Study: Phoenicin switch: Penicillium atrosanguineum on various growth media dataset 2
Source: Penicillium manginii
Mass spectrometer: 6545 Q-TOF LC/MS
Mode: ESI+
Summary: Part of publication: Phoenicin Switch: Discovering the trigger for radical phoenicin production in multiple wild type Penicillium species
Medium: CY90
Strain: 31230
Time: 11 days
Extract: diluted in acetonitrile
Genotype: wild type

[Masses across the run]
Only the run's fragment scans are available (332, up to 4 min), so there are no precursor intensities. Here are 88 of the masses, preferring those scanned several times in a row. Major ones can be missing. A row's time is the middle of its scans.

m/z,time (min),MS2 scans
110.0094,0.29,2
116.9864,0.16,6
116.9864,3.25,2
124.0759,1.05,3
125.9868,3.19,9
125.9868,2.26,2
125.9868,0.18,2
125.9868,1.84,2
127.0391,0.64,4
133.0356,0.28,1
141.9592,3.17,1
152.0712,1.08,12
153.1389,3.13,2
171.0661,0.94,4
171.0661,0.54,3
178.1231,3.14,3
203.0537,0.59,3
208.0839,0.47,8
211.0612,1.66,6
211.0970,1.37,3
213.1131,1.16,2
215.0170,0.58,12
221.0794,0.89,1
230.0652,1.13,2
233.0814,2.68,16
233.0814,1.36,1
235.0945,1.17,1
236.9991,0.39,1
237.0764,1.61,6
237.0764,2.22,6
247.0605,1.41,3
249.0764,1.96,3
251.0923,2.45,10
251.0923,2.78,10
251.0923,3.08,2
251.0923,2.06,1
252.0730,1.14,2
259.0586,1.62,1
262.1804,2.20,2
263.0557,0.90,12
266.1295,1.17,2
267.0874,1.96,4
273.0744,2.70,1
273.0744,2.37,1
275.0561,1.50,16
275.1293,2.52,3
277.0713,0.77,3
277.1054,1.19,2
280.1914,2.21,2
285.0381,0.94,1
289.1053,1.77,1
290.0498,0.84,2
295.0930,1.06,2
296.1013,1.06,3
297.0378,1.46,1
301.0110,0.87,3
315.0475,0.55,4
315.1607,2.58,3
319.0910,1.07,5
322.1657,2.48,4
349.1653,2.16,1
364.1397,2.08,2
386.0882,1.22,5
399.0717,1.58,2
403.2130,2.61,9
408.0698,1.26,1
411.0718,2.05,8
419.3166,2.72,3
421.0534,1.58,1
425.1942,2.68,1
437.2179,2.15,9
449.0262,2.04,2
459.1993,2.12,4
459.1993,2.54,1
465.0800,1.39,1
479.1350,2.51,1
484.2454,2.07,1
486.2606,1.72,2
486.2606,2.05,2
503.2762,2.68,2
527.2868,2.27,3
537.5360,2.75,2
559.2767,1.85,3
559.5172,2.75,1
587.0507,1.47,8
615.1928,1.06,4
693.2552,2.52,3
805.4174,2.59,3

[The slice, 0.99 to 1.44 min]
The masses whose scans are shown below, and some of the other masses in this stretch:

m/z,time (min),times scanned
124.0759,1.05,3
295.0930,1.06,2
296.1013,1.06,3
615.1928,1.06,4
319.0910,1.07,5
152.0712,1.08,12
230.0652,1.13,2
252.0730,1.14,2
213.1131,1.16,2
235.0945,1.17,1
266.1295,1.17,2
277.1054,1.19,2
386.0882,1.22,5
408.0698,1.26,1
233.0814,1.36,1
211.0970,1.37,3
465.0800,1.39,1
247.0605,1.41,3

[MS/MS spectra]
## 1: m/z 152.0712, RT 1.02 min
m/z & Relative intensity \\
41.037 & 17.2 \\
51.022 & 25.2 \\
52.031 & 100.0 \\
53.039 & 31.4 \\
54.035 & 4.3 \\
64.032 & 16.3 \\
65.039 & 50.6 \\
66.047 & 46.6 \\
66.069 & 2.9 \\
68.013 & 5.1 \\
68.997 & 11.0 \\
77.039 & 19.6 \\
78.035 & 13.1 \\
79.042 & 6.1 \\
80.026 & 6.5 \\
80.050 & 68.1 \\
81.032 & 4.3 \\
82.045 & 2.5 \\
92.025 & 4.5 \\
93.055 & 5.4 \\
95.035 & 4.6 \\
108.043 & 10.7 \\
Composition C8H10NO2+; not identified further.
Peak formulas, by exact mass: m/z 41.037 C3H5+ | m/z 51.022 C4H3+ | m/z 53.039 C4H5+ | m/z 65.039 C5H5+ | m/z 68.013 C3H2NO+ | m/z 68.997 C3HO2+ | m/z 77.039 C6H5+ | m/z 78.035 C5H4N+ | m/z 80.050 C5H6N+ | m/z 81.032 C5H5O+ | m/z 108.043 C6H6NO+

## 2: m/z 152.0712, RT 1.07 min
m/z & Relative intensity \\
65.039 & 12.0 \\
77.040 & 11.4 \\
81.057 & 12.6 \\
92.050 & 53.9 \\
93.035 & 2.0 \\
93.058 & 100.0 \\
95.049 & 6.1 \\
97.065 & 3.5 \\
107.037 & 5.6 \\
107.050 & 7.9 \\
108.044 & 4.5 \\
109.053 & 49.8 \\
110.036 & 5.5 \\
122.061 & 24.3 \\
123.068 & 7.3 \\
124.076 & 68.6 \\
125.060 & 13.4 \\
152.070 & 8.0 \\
Composition C8H10NO2+; not identified further. Likely class: Benzene and substituted derivatives.
Peak formulas, by exact mass: m/z 65.039 C5H5+ | m/z 77.040 C6H5+ | m/z 92.050 C6H6N+ | m/z 95.049 C6H7O+ | m/z 107.050 C7H7O+ | m/z 108.044 C6H6NO+ | m/z 122.061 C7H8NO+ | m/z 124.076 C7H10NO+ | m/z 125.060 C7H9O2+ | m/z 152.070 C8H10NO2+ precursor

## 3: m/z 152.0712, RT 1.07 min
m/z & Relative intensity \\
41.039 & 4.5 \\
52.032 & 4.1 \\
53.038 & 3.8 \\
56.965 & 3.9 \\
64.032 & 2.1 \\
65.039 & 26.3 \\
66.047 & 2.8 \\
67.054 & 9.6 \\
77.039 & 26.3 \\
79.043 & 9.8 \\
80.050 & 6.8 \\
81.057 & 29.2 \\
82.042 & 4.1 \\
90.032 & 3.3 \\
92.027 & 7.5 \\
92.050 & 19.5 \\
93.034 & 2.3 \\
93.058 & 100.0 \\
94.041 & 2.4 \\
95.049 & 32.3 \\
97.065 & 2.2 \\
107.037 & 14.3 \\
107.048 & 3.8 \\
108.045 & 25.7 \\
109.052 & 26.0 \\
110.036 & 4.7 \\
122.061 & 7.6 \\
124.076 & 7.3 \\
Composition C8H10NO2+; not identified further. Likely class: Benzene and substituted derivatives.
Peak formulas, by exact mass: m/z 41.039 C3H5+ | m/z 65.039 C5H5+ | m/z 67.054 C5H7+ | m/z 77.039 C6H5+ | m/z 80.050 C5H6N+ | m/z 92.050 C6H6N+ | m/z 95.049 C6H7O+ | m/z 108.045 C6H6NO+ | m/z 122.061 C7H8NO+ | m/z 124.076 C7H10NO+

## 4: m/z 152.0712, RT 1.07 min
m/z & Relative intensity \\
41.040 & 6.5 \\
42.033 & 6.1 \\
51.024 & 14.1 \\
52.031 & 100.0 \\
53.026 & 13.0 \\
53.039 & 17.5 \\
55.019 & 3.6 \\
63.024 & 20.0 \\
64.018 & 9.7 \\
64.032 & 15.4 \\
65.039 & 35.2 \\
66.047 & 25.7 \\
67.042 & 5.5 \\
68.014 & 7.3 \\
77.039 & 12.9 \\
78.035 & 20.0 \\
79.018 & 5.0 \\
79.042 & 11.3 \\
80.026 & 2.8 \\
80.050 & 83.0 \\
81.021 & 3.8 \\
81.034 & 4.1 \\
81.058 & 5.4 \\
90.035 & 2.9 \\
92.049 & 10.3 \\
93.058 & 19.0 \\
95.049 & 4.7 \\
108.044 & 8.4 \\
Composition C8H10NO2+; not identified further.
Peak formulas, by exact mass: m/z 41.040 C3H5+ | m/z 42.033 C2H4N+ | m/z 51.024 C4H3+ | m/z 53.039 C4H5+ | m/z 63.024 C5H3+ | m/z 64.018 C4H2N+ | m/z 65.039 C5H5+ | m/z 68.014 C3H2NO+ | m/z 77.039 C6H5+ | m/z 78.035 C5H4N+ | m/z 79.018 C5H3O+ | m/z 80.050 C5H6N+ | m/z 81.034 C5H5O+ | m/z 92.049 C6H6N+ | m/z 95.049 C6H7O+ | m/z 108.044 C6H6NO+

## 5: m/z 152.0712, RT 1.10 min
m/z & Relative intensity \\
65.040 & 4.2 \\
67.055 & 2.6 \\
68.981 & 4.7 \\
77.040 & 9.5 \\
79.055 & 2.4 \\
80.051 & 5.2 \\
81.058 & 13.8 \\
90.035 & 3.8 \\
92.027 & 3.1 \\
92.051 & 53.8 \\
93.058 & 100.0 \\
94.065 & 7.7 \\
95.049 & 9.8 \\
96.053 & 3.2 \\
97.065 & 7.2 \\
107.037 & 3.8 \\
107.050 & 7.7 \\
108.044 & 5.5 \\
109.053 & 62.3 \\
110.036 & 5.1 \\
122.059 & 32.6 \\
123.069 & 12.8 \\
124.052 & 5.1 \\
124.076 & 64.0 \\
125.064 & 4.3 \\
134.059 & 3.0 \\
Composition C8H10NO2+; not identified further. Likely class: Benzene and substituted derivatives.
Peak formulas, by exact mass: m/z 65.040 C5H5+ | m/z 77.040 C6H5+ | m/z 80.051 C5H6N+ | m/z 92.051 C6H6N+ | m/z 94.065 C6H8N+ | m/z 95.049 C6H7O+ | m/z 97.065 C6H9O+ | m/z 107.050 C7H7O+ | m/z 108.044 C6H6NO+ | m/z 122.059 C7H8NO+ | m/z 124.076 C7H10NO+

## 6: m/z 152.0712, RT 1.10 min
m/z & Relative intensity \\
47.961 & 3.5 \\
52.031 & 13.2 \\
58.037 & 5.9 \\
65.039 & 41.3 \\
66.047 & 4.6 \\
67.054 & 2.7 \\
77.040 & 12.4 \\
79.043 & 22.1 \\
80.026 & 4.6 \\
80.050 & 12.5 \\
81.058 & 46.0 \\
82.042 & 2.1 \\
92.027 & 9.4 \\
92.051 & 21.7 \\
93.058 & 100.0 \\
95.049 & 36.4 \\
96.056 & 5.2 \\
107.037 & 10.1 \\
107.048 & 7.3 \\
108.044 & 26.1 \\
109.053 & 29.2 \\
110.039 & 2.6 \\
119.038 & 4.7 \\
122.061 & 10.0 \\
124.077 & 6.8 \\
Composition C8H10NO2+; not identified further. Likely class: Benzene and substituted derivatives.
Peak formulas, by exact mass: m/z 65.039 C5H5+ | m/z 77.040 C6H5+ | m/z 80.050 C5H6N+ | m/z 92.051 C6H6N+ | m/z 95.049 C6H7O+ | m/z 107.048 C7H7O+ | m/z 108.044 C6H6NO+ | m/z 122.061 C7H8NO+ | m/z 124.077 C7H10NO+

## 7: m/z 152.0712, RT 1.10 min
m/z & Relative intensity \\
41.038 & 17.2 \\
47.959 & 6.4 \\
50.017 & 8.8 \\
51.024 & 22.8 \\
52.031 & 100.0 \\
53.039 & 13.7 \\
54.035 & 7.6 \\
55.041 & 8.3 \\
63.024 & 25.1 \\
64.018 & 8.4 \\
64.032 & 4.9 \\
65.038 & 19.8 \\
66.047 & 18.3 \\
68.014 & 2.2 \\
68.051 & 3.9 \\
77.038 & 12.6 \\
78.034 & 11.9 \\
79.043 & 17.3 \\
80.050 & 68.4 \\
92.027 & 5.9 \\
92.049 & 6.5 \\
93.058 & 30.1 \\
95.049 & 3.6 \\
Likely formula C8H9NO2 ([M+H]+, ion C8H10NO2+).
Candidates for C8H9NO2 [M+H]+, with the chance of each: N-(4-methoxyphenyl)formamide, COc1ccc(NC=O)cc1 0.28 | 2-amino-5-methoxybenzaldehyde, COc1ccc(N)c(C=O)c1 0.05 | none of these 0.67
Peak formulas, by exact mass: m/z 41.038 C3H5+ | m/z 51.024 C4H3+ | m/z 53.039 C4H5+ | m/z 63.024 C5H3+ | m/z 64.018 C4H2N+ | m/z 65.038 C5H5+ | m/z 77.038 C6H5+ | m/z 78.034 C5H4N+ | m/z 80.050 C5H6N+ | m/z 92.049 C6H6N+

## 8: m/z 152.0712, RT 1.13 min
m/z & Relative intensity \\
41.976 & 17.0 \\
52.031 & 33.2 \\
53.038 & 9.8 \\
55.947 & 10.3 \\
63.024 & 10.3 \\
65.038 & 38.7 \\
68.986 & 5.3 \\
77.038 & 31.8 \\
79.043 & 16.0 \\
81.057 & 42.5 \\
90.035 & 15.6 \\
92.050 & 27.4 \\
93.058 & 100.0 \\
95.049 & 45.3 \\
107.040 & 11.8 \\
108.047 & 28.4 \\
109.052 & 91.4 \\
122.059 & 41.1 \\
Composition C8H10NO2+; not identified further. Likely class: Benzene and substituted derivatives.
Peak formulas, by exact mass: m/z 53.038 C4H5+ | m/z 63.024 C5H3+ | m/z 65.038 C5H5+ | m/z 77.038 C6H5+ | m/z 90.035 C6H4N+ | m/z 92.050 C6H6N+ | m/z 95.049 C6H7O+ | m/z 122.059 C7H8NO+

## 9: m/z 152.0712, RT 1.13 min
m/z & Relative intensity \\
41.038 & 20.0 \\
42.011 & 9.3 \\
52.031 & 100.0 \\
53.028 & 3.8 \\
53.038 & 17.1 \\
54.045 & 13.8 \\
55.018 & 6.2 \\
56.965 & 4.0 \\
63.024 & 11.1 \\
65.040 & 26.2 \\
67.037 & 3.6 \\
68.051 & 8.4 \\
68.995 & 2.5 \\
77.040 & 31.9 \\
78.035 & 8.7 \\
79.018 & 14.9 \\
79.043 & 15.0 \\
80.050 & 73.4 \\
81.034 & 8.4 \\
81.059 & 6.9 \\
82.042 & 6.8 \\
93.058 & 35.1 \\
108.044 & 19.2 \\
Likely formula C8H9NO2 ([M+H]+, ion C8H10NO2+).
Candidates for C8H9NO2 [M+H]+, with the chance of each: N-(4-methoxyphenyl)formamide, COc1ccc(NC=O)cc1 0.28 | 2-amino-5-methoxybenzaldehyde, COc1ccc(N)c(C=O)c1 0.05 | none of these 0.67
Peak formulas, by exact mass: m/z 41.038 C3H5+ | m/z 53.038 C4H5+ | m/z 55.018 C3H3O+ | m/z 63.024 C5H3+ | m/z 65.040 C5H5+ | m/z 68.051 C4H6N+ | m/z 77.040 C6H5+ | m/z 78.035 C5H4N+ | m/z 79.018 C5H3O+ | m/z 80.050 C5H6N+ | m/z 81.034 C5H5O+ | m/z 108.044 C6H6NO+

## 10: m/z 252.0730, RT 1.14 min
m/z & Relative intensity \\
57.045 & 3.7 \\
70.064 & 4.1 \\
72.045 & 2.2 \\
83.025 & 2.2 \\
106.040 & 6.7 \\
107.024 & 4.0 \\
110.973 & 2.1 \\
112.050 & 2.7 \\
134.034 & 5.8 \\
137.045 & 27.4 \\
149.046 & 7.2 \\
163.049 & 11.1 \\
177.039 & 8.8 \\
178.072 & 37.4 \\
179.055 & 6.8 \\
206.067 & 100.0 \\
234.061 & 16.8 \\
Likely formula C9H9N5O4 ([M+H]+, ion C9H10N5O4+).
Candidates for C9H9N5O4 [M+H]+, with the chance of each: 2-amino-4-methoxy-8-methyl-7-oxopteridine-6-carboxylic acid, COc1nc(N)nc2c1nc(C(=O)O)c(=O)n2C 0.09 | 2-amino-3,8-dimethyl-4,7-dioxopteridine-6-carboxylic acid, Cn1c(N)nc2c(nc(C(=O)O)c(=O)n2C)c1=O 0.08 | Cn1c(=O)c(CC(=O)O)nc2c(O)nc(=N)[nH]c21 (in silico) 0.05 | none of these 0.78
Peak formulas, by exact mass: m/z 106.040 C5H4N3+ | m/z 134.034 C6H4N3O+ | m/z 137.045 C5H5N4O+ | m/z 149.046 C6H5N4O+ | m/z 163.049 C8H7N2O2+ | m/z 177.039 C7H5N4O2+ | m/z 178.072 C7H8N5O+ | m/z 179.055 C7H7N4O2+ | m/z 206.067 C8H8N5O2+ | m/z 234.061 C9H8N5O3+

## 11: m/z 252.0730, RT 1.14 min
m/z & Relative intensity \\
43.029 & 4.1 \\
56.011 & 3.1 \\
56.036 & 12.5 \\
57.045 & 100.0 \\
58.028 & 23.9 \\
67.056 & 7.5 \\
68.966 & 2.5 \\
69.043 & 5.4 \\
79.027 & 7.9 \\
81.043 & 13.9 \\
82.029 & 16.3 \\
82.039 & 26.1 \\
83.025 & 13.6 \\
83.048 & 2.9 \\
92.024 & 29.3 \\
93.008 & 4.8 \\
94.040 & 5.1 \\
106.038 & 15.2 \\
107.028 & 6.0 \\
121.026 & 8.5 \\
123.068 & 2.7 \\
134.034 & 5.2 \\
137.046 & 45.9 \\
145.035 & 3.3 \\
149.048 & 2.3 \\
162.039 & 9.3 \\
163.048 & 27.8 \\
Likely formula C9H9N5O4 ([M+H]+, ion C9H10N5O4+).
Peak formulas, by exact mass: m/z 57.045 C2H5N2+ | m/z 58.028 C2H4NO+ | m/z 69.043 C3H5N2+ | m/z 79.027 C4H3N2+ | m/z 81.043 C4H5N2+ | m/z 82.029 C4H4NO+ | m/z 82.039 C3H4N3+ | m/z 83.025 C3H3N2O+ | m/z 92.024 C4H2N3+ | m/z 93.008 C4HN2O+ | m/z 94.040 C4H4N3+ | m/z 106.038 C5H4N3+ | m/z 121.026 C2H5N2O4+ | m/z 134.034 C6H4N3O+ | m/z 137.046 C5H5N4O+ | m/z 162.039 C6H4N5O+

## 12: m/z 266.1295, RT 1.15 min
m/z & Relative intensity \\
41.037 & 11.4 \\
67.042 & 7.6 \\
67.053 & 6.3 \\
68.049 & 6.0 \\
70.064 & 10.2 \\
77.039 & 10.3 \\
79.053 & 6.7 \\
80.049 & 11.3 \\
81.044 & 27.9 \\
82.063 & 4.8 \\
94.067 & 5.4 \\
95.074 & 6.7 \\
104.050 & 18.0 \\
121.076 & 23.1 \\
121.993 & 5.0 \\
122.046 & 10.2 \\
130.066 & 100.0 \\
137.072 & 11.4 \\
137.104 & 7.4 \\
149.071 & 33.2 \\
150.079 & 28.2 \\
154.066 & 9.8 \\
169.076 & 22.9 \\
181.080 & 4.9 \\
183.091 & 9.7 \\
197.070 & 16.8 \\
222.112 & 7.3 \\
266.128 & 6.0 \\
Likely formula C16H15N3O ([M+H]+, ion C16H16N3O+).
Peak formulas, by exact mass: m/z 41.037 C3H5+ | m/z 67.053 C5H7+ | m/z 68.049 C4H6N+ | m/z 70.064 C4H8N+ | m/z 77.039 C6H5+ | m/z 79.053 C6H7+ | m/z 80.049 C5H6N+ | m/z 81.044 C4H5N2+ | m/z 82.063 C5H8N+ | m/z 94.067 C6H8N+ | m/z 104.050 C7H6N+ | m/z 121.076 C7H9N2+ | m/z 130.066 C9H8N+ | m/z 137.072 C7H9N2O+ | m/z 149.071 C8H9N2O+ | m/z 154.066 C11H8N+ | m/z 169.076 C11H9N2+ | m/z 183.091 C12H11N2+ | m/z 197.070 C12H9N2O+ | m/z 266.128 C16H16N3O+ precursor

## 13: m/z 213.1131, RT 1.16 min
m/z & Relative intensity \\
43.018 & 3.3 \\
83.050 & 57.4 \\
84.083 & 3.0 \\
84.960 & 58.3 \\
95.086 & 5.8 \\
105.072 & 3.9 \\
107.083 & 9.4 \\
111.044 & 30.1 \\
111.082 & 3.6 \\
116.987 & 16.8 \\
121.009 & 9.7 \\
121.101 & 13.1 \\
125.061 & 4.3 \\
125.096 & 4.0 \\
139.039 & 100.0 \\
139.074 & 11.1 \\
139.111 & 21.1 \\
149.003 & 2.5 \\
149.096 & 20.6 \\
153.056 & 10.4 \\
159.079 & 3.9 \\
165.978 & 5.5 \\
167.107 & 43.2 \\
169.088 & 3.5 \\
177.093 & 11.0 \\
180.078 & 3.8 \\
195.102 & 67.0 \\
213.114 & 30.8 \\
Likely formula C11H16O4 ([M+H]+, ion C11H17O4+).
Candidates for C11H16O4 [M+H]+, with the chance of each: Germicidin O, Cc1c(C(C)C(C)O)oc(=O)c(C)c1O 0.44 | Germicidin N, CCc1c(O)cc(C(C)C(C)O)oc1=O 0.09 | none of these 0.47
Peak formulas, by exact mass: m/z 83.050 C5H7O+ | m/z 95.086 C7H11+ | m/z 111.044 C6H7O2+ | m/z 121.101 C9H13+ | m/z 125.061 C7H9O2+ | m/z 125.096 C8H13O+ | m/z 139.039 C7H7O3+ | m/z 139.074 C8H11O2+ | m/z 139.111 C9H15O+ | m/z 149.096 C10H13O+ | m/z 153.056 C8H9O3+ | m/z 167.107 C10H15O2+ | m/z 177.093 C11H13O2+ | m/z 195.102 C11H15O3+ | m/z 213.114 C11H17O4+ precursor

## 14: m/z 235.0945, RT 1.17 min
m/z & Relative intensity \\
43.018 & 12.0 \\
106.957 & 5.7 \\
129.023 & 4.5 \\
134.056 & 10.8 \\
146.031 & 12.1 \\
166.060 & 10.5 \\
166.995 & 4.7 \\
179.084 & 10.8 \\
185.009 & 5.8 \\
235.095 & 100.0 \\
Elutes with scan 13, and the two masses fit one molecule, C11H16O4, as [M+H]+ there and [M+Na]+ here. So this ion is probably C11H16NaO4+.

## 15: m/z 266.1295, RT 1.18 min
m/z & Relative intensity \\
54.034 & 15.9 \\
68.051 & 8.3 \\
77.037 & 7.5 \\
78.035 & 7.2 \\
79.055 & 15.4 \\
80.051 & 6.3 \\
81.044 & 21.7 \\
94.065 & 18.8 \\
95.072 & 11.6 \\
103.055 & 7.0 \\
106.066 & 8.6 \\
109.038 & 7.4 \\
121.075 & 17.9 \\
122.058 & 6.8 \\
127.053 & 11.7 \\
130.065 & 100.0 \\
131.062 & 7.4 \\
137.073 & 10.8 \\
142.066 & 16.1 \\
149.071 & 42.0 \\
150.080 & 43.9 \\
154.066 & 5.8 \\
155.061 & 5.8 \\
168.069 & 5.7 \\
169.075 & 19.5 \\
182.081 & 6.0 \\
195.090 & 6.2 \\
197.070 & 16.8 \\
Likely formula C16H15N3O ([M+H]+, ion C16H16N3O+).
Peak formulas, by exact mass: m/z 54.034 C3H4N+ | m/z 68.051 C4H6N+ | m/z 77.037 C6H5+ | m/z 78.035 C5H4N+ | m/z 79.055 C6H7+ | m/z 81.044 C4H5N2+ | m/z 94.065 C6H8N+ | m/z 103.055 C8H7+ | m/z 106.066 C7H8N+ | m/z 109.038 C5H5N2O+ | m/z 121.075 C7H9N2+ | m/z 122.058 C7H8NO+ | m/z 127.053 C10H7+ | m/z 130.065 C9H8N+ | m/z 131.062 C8H7N2+ | m/z 142.066 C10H8N+ | m/z 149.071 C8H9N2O+ | m/z 154.066 C11H8N+ | m/z 155.061 C10H7N2+ | m/z 169.075 C11H9N2+ | m/z 195.090 C13H11N2+ | m/z 197.070 C12H9N2O+

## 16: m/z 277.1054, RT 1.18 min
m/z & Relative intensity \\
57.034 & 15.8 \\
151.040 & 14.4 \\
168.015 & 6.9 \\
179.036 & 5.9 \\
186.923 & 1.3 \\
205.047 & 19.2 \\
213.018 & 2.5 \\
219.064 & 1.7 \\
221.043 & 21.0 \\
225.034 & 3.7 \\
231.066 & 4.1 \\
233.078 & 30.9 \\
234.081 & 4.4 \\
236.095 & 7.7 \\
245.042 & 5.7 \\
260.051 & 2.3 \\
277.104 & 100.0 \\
Mass differences fit C4H8 to 221.043. Ranked ion formulas (unconfirmed): C15H17O5+ 0.76. Top candidate: [M+H]+ of C15H16O5. Assuming C15H17O5+: assigned ions: 233.078 C13H13O4+, 231.066 C13H11O4+, 221.043 C11H9O5+, 219.064 C12H11O4+, 205.047 C11H9O4+, 151.040 C8H7O3+, 57.034 C3H5O+. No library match.

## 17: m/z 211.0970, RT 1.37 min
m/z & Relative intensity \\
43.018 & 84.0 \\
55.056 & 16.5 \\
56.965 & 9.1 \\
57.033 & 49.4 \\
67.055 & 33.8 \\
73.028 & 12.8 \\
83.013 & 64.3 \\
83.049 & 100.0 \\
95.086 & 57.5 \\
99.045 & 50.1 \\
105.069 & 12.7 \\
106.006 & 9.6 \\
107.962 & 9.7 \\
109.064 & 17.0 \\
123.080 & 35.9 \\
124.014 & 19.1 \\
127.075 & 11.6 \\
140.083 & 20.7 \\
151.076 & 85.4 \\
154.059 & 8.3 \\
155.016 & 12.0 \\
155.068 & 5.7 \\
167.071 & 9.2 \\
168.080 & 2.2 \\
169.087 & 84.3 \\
Likely formula C11H14O4 ([M+H]+, ion C11H15O4+).
Candidates for C11H14O4 [M+H]+, with the chance of each: 4-acetyl-2,2,6-trimethylcyclohexane-1,3,5-trione, CC(=O)C1C(=O)C(C)C(=O)C(C)(C)C1=O 0.23 | Tetraketide, CC(=O)C(C)c1oc(=O)c(C)c(O)c1C 0.21 | none of these 0.56
Peak formulas, by exact mass: m/z 43.018 C2H3O+ | m/z 57.033 C3H5O+ | m/z 67.055 C5H7+ | m/z 73.028 C3H5O2+ | m/z 83.013 C4H3O2+ | m/z 83.049 C5H7O+ | m/z 95.086 C7H11+ | m/z 99.045 C5H7O2+ | m/z 105.069 C8H9+ | m/z 109.064 C7H9O+ | m/z 123.080 C8H11O+ | m/z 127.075 C7H11O2+ | m/z 151.076 C9H11O2+ | m/z 155.068 C8H11O3+ | m/z 167.071 C9H11O3+ | m/z 169.087 C9H13O3+

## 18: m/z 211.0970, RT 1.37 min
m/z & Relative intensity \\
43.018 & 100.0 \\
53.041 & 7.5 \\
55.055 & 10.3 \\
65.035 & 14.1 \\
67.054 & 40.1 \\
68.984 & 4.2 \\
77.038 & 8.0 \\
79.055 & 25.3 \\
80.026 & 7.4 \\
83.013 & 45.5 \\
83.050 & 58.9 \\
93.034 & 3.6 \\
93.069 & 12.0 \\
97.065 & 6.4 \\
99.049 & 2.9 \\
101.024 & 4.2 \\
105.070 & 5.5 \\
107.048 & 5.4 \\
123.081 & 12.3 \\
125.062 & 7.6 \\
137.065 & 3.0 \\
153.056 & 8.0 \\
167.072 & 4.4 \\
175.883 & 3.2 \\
Level 3: related to the [M+H]+ ion of a known compound, Cc1c(O)c2c(oc1=O)C(C)(O)C(C)OC2, with -O (-15.9949 Da). 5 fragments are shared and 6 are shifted. Likely C11H14O4, observed as [M+H]+. The link is tentative.
Peak formulas, by exact mass: m/z 43.018 C2H3O+ | m/z 67.054 C5H7+ | m/z 79.055 C6H7+ | m/z 83.013 C4H3O2+ | m/z 83.050 C5H7O+ | m/z 93.069 C7H9+ | m/z 97.065 C6H9O+ | m/z 107.048 C7H7O+ | m/z 167.072 C9H11O3+

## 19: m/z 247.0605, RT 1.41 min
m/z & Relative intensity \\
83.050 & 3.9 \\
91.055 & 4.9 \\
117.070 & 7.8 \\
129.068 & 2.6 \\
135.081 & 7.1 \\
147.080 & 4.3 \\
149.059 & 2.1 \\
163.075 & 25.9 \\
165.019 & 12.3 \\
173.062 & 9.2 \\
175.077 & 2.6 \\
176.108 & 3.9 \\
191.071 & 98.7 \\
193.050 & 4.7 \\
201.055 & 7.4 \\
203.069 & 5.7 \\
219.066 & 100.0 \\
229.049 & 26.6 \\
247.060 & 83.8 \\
Composition C13H11O5+; not identified further.
Peak formulas, by exact mass: m/z 91.055 C7H7+ | m/z 117.070 C9H9+ | m/z 147.080 C10H11O+ | m/z 163.075 C10H11O2+ | m/z 165.019 C8H5O4+ | m/z 191.071 C11H11O3+ | m/z 193.050 C10H9O4+ | m/z 201.055 C12H9O3+ | m/z 203.069 C12H11O3+ | m/z 219.066 C12H11O4+ | m/z 229.049 C13H9O4+ | m/z 247.060 C13H11O5+ precursor

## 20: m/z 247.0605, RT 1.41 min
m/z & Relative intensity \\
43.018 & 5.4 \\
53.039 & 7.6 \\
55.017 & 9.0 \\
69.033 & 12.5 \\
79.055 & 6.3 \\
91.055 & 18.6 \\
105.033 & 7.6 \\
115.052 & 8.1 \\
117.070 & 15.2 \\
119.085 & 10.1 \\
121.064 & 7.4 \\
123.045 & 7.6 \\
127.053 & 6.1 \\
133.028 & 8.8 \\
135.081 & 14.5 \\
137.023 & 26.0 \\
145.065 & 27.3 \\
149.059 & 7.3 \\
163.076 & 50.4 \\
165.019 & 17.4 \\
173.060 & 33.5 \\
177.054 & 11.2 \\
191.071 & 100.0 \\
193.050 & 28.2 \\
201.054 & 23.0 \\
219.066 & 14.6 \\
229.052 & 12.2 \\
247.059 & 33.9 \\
Composition C13H11O5+; not identified further.
Peak formulas, by exact mass: m/z 43.018 C2H3O+ | m/z 53.039 C4H5+ | m/z 55.017 C3H3O+ | m/z 69.033 C4H5O+ | m/z 79.055 C6H7+ | m/z 91.055 C7H7+ | m/z 105.033 C7H5O+ | m/z 115.052 C9H7+ | m/z 117.070 C9H9+ | m/z 123.045 C7H7O2+ | m/z 127.053 C10H7+ | m/z 133.028 C8H5O2+ | m/z 137.023 C7H5O3+ | m/z 145.065 C10H9O+ | m/z 149.059 C9H9O2+ | m/z 163.076 C10H11O2+ | m/z 165.019 C8H5O4+ | m/z 173.060 C11H9O2+ | m/z 177.054 C10H9O3+ | m/z 191.071 C11H11O3+ | m/z 193.050 C10H9O4+ | m/z 201.054 C12H9O3+ | m/z 219.066 C12H11O4+ | m/z 247.059 C13H11O5+ precursor

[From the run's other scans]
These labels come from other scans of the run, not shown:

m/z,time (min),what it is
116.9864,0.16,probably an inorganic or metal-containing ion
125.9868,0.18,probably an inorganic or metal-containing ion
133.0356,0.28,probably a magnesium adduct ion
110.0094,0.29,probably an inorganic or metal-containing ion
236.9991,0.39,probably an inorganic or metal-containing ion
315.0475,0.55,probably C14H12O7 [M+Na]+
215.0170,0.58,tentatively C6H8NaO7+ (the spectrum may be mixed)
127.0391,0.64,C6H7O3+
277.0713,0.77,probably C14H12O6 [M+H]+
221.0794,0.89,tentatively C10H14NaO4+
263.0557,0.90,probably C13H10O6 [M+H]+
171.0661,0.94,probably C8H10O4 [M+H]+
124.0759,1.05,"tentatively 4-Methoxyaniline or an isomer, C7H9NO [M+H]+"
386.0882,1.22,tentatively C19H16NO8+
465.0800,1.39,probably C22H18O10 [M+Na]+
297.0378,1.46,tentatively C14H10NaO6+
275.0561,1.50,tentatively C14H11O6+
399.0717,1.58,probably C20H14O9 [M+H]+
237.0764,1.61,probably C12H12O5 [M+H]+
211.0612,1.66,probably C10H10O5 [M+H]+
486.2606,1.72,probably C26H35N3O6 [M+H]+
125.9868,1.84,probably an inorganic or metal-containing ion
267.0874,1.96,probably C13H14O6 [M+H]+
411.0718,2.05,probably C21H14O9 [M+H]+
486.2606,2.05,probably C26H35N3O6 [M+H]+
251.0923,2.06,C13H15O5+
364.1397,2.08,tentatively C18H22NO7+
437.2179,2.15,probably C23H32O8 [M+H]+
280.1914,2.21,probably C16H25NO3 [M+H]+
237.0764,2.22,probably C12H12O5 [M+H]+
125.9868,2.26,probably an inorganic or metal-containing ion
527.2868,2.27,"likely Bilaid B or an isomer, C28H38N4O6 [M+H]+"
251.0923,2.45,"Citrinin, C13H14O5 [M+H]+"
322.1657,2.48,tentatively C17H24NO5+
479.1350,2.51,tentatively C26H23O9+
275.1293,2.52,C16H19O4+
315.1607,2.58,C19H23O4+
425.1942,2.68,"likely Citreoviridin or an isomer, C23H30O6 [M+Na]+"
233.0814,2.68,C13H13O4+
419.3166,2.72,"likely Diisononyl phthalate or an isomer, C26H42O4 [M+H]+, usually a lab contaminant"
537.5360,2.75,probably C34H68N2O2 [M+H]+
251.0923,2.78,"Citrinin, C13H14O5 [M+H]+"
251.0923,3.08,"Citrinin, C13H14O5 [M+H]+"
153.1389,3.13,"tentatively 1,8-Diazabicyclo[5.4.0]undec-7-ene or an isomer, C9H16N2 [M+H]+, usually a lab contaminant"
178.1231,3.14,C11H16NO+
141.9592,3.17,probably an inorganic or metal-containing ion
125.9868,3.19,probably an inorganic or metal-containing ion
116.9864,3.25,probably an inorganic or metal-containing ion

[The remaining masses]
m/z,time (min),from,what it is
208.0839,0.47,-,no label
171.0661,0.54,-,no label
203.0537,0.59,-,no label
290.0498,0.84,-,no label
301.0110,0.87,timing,probably [M+K]+ of the molecule that gives 263.0557 (C13H10O6)
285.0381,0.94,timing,probably [M+Na]+ of the molecule that gives 263.0557 (C13H10O6)
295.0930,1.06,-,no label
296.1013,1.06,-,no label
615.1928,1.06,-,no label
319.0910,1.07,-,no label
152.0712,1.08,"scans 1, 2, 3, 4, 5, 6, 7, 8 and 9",probably C8H9NO2 [M+H]+
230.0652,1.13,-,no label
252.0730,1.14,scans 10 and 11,probably C9H9N5O4 [M+H]+
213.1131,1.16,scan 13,probably C11H16O4 [M+H]+
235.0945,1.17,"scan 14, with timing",probably [M+Na]+ of the molecule that gives 213.1131 (C11H16O4)
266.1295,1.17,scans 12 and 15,probably C16H15N3O [M+H]+
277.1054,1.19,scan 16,no label
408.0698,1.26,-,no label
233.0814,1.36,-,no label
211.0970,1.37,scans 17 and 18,probably C11H14O4 [M+H]+
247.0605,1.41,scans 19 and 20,C13H11O5+
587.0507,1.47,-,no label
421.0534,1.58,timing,probably [M+Na]+ of the molecule that gives 399.0717 (C20H14O9)
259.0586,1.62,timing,probably [M+Na]+ of the molecule that gives 237.0764 (C12H12O5)
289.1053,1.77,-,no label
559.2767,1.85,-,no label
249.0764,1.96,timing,probably [M+H-H2O]+ of the molecule that gives 267.0874 (C13H14O6)
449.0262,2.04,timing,probably [M+K]+ of the molecule that gives 411.0718 (C21H14O9)
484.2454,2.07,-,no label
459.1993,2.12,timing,probably [M+Na]+ of the molecule that gives 437.2179 (C23H32O8)
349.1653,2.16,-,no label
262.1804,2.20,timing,probably [M+H-H2O]+ of the molecule that gives 280.1914 (C16H25NO3)
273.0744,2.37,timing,probably [M+Na]+ of the molecule that gives 251.0923 (Citrinin)
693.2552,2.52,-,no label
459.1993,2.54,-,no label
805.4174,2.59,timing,probably [2M+H]+ of the molecule that gives 425.1942 (likely Citreoviridin or an isomer)
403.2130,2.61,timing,probably [M+H]+ of the molecule that gives 425.1942 (likely Citreoviridin or an isomer)
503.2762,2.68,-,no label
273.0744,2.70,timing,probably [M+Na]+ of the molecule that gives 251.0923 (Citrinin)
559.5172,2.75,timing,probably [M+Na]+ of the molecule that gives 537.5360 (C34H68N2O2)

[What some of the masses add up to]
- At 0.90 min, 3 masses probably come from one molecule, C13H10O6: 263.0557 [M+H]+, 285.0381 [M+Na]+ and 301.0110 [M+K]+.
- At 1.16 min, 2 masses probably come from one molecule, C11H16O4: 213.1131 [M+H]+ and 235.0945 [M+Na]+.
- At 1.58 min, 2 masses probably come from one molecule, C20H14O9: 399.0717 [M+H]+ and 421.0534 [M+Na]+.
- At 1.61 min, 2 masses probably come from one molecule, C12H12O5: 237.0764 [M+H]+ and 259.0586 [M+Na]+.
- At 1.96 min, 2 masses probably come from one molecule, C13H14O6: 267.0874 [M+H]+ and 249.0764 [M+H-H2O]+.
- At 2.05 min, 2 masses probably come from one molecule, C21H14O9: 411.0718 [M+H]+ and 449.0262 [M+K]+.
- At 2.15 min, 2 masses probably come from one molecule, C23H32O8: 437.2179 [M+H]+ and 459.1993 [M+Na]+.
- At 2.21 min, 2 masses probably come from one molecule, C16H25NO3: 280.1914 [M+H]+ and 262.1804 [M+H-H2O]+.
- At 2.45 min, 2 masses probably come from one molecule, Citrinin (C13H14O5): 251.0923 [M+H]+ and 273.0744 [M+Na]+.
- At 2.68 min, 3 masses probably come from one molecule, likely Citreoviridin or an isomer (C23H30O6): 425.1942 [M+Na]+, 403.2130 [M+H]+ and 805.4174 [2M+H]+.
- At 2.75 min, 2 masses probably come from one molecule, C34H68N2O2: 537.5360 [M+H]+ and 559.5172 [M+Na]+.
- At 2.78 min, 2 masses probably come from one molecule, Citrinin (C13H14O5): 251.0923 [M+H]+ and 273.0744 [M+Na]+.